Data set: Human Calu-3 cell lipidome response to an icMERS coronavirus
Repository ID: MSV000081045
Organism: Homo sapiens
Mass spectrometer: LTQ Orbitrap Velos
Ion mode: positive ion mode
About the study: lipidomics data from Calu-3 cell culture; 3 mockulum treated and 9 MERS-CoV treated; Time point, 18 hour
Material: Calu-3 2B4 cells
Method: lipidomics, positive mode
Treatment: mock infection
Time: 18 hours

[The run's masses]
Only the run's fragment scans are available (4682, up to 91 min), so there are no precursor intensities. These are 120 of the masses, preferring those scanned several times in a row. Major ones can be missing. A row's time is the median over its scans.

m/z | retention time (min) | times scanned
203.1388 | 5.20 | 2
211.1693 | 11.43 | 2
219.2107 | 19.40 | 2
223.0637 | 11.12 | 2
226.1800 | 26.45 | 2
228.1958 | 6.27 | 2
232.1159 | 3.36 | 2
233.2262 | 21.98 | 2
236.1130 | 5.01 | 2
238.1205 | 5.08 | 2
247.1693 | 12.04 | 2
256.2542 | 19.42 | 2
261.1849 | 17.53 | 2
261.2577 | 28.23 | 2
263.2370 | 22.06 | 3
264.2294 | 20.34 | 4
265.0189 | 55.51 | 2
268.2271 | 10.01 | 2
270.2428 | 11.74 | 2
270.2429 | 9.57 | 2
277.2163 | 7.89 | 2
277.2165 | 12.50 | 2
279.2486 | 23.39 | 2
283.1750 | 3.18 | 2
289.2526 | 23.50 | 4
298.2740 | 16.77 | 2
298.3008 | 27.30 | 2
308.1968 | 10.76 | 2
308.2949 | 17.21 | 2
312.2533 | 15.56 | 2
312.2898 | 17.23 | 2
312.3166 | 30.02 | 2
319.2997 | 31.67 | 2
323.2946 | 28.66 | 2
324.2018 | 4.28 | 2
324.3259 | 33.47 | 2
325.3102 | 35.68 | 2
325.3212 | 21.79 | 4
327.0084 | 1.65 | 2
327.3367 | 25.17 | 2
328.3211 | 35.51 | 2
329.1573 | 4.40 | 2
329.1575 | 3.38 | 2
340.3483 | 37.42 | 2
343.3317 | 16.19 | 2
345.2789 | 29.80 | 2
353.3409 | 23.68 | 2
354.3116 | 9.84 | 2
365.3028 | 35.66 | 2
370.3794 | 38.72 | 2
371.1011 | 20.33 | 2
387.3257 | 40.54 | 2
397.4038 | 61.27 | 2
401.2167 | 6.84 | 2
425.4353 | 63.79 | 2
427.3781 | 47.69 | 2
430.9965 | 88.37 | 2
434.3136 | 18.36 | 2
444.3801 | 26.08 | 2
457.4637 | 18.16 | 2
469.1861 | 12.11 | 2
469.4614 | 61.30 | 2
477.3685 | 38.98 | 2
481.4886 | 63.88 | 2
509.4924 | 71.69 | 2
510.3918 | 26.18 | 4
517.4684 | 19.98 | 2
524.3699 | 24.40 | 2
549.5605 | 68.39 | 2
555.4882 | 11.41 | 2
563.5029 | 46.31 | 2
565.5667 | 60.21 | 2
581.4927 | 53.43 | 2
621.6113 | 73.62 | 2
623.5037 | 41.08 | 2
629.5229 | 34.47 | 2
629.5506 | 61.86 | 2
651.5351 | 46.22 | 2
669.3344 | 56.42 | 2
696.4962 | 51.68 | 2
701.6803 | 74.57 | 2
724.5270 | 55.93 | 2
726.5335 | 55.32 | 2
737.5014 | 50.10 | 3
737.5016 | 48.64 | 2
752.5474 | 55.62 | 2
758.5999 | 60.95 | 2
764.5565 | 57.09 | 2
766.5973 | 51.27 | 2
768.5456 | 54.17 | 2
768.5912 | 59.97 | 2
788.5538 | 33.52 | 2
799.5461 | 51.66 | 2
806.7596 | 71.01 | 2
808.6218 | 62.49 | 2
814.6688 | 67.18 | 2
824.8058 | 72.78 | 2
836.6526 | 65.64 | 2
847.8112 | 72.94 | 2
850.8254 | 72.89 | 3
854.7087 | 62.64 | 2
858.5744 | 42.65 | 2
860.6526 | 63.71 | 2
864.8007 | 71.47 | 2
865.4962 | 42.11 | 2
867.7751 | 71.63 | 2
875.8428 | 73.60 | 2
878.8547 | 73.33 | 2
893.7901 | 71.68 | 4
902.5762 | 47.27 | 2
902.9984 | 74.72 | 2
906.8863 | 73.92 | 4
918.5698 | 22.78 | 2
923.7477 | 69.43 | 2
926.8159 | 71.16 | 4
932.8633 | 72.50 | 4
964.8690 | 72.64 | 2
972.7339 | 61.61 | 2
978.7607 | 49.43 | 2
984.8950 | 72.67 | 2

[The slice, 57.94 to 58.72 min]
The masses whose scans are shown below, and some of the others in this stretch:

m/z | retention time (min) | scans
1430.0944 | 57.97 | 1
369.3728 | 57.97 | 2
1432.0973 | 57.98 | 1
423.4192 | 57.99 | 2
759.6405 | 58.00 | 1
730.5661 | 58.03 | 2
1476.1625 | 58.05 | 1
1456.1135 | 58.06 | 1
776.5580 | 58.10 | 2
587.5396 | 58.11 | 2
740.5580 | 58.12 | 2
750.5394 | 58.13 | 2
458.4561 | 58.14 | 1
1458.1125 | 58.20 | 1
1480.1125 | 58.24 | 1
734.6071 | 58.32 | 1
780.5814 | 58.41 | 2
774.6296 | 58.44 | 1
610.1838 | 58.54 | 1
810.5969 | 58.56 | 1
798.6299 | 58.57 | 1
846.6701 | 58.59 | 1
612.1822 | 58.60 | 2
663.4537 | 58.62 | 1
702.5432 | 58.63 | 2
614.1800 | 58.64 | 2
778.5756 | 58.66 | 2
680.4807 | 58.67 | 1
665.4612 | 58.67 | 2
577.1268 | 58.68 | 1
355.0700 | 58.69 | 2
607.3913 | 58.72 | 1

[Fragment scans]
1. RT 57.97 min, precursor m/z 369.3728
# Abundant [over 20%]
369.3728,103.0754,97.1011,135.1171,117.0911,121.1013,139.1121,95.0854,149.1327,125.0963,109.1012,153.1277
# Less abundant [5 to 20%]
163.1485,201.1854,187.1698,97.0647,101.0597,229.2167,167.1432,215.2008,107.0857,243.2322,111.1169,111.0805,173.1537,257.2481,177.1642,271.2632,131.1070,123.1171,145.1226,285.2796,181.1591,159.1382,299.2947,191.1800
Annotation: Best ion formula, uncertain: C24H49O2+. Estimated probability 0.89.
Peaks:
- 369.3728 C24H49O2+ (precursor)
- 299.2947 C19H39O2+ (C5H10 lost)
- 285.2796 C18H37O2+ (C6H12 lost)
- 271.2632 C17H35O2+ (C7H14 lost)
- 257.2481 C16H33O2+ (C8H16 lost)
- 243.2322 C15H31O2+ (C9H18 lost)
- 229.2167 C14H29O2+ (C10H20 lost)
- 215.2008 C13H27O2+ (C11H22 lost)
- 201.1854 C12H25O2+ (C12H24 lost)
- 191.1800 C14H23+
- 187.1698 C11H23O2+ (C13H26 lost)
- 181.1591 C12H21O+
- 177.1642 C13H21+
- 173.1537 C10H21O2+ (C14H28 lost)
- 167.1432 C11H19O+
- 163.1485 C12H19+
- 159.1382 C9H19O2+
- 153.1277 C10H17O+
- 149.1327 C11H17+
- 145.1226 C8H17O2+
- 139.1121 C9H15O+
- 135.1171 C10H15+
- 131.1070 C7H15O2+
- 125.0963 C8H13O+
- 123.1171 C9H15+
- 121.1013 C9H13+
- 117.0911 C6H13O2+
- 111.1169 C8H15+
- 111.0805 C7H11O+
- 109.1012 C8H13+
- 107.0857 C8H11+
- 103.0754 C5H11O2+
- 101.0597 C5H9O2+
- 97.1011 C7H13+
- 97.0647 C6H9O+
- 95.0854 C7H11+

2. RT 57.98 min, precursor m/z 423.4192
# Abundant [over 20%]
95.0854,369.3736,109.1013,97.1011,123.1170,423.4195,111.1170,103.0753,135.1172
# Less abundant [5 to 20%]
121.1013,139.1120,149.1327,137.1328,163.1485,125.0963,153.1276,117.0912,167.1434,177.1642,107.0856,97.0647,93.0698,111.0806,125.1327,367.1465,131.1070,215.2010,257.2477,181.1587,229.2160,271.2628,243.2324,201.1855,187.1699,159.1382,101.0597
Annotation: Candidate ion formulas, none certain: C28H55O2+ 0.90. Under C28H55O2+: fragment formulas: 369.3736 C24H49O2+, 271.2628 C17H35O2+, 257.2477 C16H33O2+, 243.2324 C15H31O2+, 229.2160 C14H29O2+, 215.2010 C13H27O2+, 201.1855 C12H25O2+, 187.1699 C11H23O2+, 181.1587 C12H21O+, 177.1642 C13H21+, 167.1434 C11H19O+, 163.1485 C12H19+, 159.1382 C9H19O2+, 153.1276 C10H17O+, 149.1327 C11H17+, 139.1120 C9H15O+, 137.1328 C10H17+, 135.1172 C10H15+, 131.1070 C7H15O2+, 125.1327 C9H17+, 125.0963 C8H13O+, 123.1170 C9H15+, 121.1013 C9H13+, 117.0912 C6H13O2+, 111.1170 C8H15+, 111.0806 C7H11O+, 109.1013 C8H13+, 107.0856 C8H11+, 103.0753 C5H11O2+, 101.0597 C5H9O2+, 97.1011 C7H13+, 97.0647 C6H9O+, 95.0854 C7H11+, 93.0698 C7H9+.

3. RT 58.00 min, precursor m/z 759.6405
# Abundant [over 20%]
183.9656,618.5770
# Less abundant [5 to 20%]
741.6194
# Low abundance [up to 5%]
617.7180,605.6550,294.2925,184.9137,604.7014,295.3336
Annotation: Best ion formula, uncertain: C43H88N2O6P+. A better scan would help confirm this.

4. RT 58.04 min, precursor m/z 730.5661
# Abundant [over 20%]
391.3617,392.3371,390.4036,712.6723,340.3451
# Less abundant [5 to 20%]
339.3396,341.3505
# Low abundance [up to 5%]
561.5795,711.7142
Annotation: Best ion formula, uncertain: C41H79NO7P+. The selected precursor is its M+2 isotope peak.

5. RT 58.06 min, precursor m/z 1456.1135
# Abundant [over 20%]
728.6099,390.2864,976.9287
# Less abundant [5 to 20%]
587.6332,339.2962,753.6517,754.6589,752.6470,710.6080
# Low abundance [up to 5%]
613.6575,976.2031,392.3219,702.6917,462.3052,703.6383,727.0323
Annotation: Best ion formula, uncertain: C82H157N2O14P2+. This ion alone may not settle the call. Much of the strong signal is not assigned to this ion.

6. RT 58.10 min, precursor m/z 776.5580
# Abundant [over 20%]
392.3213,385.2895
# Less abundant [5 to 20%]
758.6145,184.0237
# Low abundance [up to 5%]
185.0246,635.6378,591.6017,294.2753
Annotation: Tentatively the lipid PE 40:5 (C45H80NO8P, [M+H-H2O]+). A better scan would help confirm this. Estimated probability 0.63.
Peaks:
- 385.2895 C29H37+

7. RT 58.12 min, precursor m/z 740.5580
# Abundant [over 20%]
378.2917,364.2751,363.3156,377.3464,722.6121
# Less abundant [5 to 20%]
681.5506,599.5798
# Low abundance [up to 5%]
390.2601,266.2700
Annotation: Composition C42H79NO7P+; not identified further. Estimated probability 0.97. Likely class: Glycerophospholipids. A better scan would help confirm this.

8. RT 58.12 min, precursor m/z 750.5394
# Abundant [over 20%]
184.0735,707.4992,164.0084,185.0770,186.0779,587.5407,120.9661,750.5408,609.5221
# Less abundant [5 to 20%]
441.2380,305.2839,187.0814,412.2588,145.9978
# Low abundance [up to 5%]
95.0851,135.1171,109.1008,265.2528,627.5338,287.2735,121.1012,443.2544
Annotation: Best ion formula, uncertain: C41H78NNaO7P+. Estimated probability 0.86. Likely class: Glycerophospholipids. A better scan would help confirm this.
Peaks:
- 750.5408 C41H78NNaO7P+ (precursor)
- 707.4992 C39H73NaO7P+ (C2H5N lost)
- 609.5221 C39H70NaO3+ (C2H8NO4P lost)
- 587.5407 C39H71O3+ (C2H7NNaO4P lost)
- 441.2380 C21H39NaO6P+
- 412.2588 C20H40NNaO4P+
- 305.2839 C21H37O+
- 164.0084 C2H8NNaO4P+
- 145.9978 C2H6NNaO3P+
- 95.0851 C7H11+

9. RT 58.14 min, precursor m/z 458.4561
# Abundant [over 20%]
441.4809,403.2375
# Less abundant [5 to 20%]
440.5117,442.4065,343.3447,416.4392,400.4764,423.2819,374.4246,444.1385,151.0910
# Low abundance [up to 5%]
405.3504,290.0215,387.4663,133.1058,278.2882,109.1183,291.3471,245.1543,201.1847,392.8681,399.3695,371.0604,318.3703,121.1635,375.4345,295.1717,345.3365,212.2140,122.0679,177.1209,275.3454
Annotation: Best ion formula, uncertain: C28H60NO3+. A better scan would help confirm this. Much of the strong signal is not assigned to this ion.

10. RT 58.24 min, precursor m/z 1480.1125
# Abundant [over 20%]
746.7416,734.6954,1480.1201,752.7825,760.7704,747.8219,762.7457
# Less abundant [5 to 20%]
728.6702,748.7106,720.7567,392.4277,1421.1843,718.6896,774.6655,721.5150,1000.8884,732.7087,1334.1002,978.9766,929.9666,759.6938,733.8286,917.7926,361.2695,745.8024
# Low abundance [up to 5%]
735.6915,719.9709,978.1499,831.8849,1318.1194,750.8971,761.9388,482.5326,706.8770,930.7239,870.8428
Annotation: Best ion formula, uncertain: C84H157N2O14P2+. This ion alone may not settle the call. Much of the strong signal is not assigned to this ion.

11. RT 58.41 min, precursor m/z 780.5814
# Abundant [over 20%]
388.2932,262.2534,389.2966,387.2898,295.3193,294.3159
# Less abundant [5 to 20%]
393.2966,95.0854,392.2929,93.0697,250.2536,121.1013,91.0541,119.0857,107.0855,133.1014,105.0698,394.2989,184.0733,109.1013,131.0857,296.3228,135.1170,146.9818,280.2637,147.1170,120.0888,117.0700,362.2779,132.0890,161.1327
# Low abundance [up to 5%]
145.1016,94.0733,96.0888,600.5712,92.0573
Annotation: Best ion formula, uncertain: C45H81NO7P+. The selected precursor is its M+2 isotope peak. Estimated probability 0.77.

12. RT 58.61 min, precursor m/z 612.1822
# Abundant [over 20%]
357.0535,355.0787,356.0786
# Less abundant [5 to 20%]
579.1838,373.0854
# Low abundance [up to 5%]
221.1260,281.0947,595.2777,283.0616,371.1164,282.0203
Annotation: Reads as siloxane background ion. A better scan would help confirm this. Estimated probability 0.93.

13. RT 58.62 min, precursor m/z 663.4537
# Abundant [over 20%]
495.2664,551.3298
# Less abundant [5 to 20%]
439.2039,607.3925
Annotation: C42H63O4P, seen as [M+H]+. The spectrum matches Tris(2,4-di-tert-butylphenyl)phosphate, CC(C)(C)c1ccc(OP(=O)(Oc2ccc(C(C)(C)C)cc2C(C)(C)C)Oc2ccc(C(C)(C)C)cc2C(C)(C)C)c(C(C)(C)C)c1 (MSI level 2).
Peaks:
- 607.3925 C38H56O4P+ (C4H8 lost)
- 551.3298 C34H48O4P+ (C8H16 lost)
- 495.2664 C30H40O4P+ (C12H24 lost)
- 439.2039 C26H32O4P+

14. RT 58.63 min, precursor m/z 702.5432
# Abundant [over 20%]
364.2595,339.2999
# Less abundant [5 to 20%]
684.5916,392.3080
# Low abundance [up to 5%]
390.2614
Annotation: Composition C39H77NO7P+; not identified further.

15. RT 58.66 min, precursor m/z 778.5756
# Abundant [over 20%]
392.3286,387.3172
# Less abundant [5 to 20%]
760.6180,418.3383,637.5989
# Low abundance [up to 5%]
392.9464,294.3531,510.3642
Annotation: Best ion formula, uncertain: C45H81NO7P+.
Peaks:
- 392.3286 C21H47NO3P+

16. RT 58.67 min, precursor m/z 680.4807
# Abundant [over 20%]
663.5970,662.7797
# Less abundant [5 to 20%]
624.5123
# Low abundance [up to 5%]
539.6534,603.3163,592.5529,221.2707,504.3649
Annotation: Best ion formula, uncertain: C42H67NO4P+. This ion alone may not settle the call. Much of the strong signal is not assigned to this ion.

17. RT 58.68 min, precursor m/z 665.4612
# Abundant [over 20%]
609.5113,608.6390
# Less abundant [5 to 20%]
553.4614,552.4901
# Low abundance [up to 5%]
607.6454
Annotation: Best ion formula, uncertain: C42H64O4P+. The selected precursor is its M+2 isotope peak.

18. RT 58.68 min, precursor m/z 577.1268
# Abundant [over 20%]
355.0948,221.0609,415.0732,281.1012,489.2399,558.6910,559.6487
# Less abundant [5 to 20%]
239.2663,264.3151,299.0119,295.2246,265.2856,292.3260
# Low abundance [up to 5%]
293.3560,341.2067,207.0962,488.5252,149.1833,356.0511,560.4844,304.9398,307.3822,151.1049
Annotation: Reads as siloxane background ion. A better scan would help confirm this. Estimated probability 0.93.

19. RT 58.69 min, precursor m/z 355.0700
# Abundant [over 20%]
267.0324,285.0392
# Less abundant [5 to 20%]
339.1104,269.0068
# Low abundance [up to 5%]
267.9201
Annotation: Reads as siloxane background ion. A better scan would help confirm this. Estimated probability 0.93.

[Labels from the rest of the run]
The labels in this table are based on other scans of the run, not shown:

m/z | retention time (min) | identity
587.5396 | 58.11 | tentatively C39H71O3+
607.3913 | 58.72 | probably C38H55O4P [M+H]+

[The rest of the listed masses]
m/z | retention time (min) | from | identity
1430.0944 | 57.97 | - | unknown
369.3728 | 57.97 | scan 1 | tentatively C24H49O2+
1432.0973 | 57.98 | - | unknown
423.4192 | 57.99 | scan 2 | unknown
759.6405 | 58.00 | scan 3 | tentatively C43H88N2O6P+
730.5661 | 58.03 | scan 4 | perhaps an isotope peak of C41H79NO7P+
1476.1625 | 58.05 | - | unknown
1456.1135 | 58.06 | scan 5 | tentatively C82H157N2O14P2+ (the spectrum may be mixed)
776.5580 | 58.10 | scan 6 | tentatively PE 40:5, C45H80NO8P [M+H-H2O]+
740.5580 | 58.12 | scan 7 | probably C42H79NO7P+
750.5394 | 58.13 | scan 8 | tentatively C41H78NNaO7P+
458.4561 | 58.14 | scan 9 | tentatively C28H60NO3+ (the spectrum may be mixed)
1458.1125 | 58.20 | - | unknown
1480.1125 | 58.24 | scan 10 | tentatively C84H157N2O14P2+ (the spectrum may be mixed)
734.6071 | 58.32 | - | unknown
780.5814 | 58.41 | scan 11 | perhaps an isotope peak of C45H81NO7P+
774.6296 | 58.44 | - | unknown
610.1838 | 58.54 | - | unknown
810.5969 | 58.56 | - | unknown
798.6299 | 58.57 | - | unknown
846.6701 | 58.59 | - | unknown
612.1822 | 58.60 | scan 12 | probably a siloxane background ion
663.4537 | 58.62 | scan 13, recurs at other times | putatively Tris(2,4-di-tert-butylphenyl)phosphate, C42H63O4P [M+H]+, usually a lab contaminant (perhaps background, or a peak's tail)
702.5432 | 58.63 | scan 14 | probably C39H77NO7P+
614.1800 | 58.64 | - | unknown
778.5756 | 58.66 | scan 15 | tentatively C45H81NO7P+
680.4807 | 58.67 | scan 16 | tentatively C42H67NO4P+ (the spectrum may be mixed)
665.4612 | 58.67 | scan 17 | perhaps an isotope peak of C42H64O4P+
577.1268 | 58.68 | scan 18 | probably a siloxane background ion
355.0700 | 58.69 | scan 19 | probably a siloxane background ion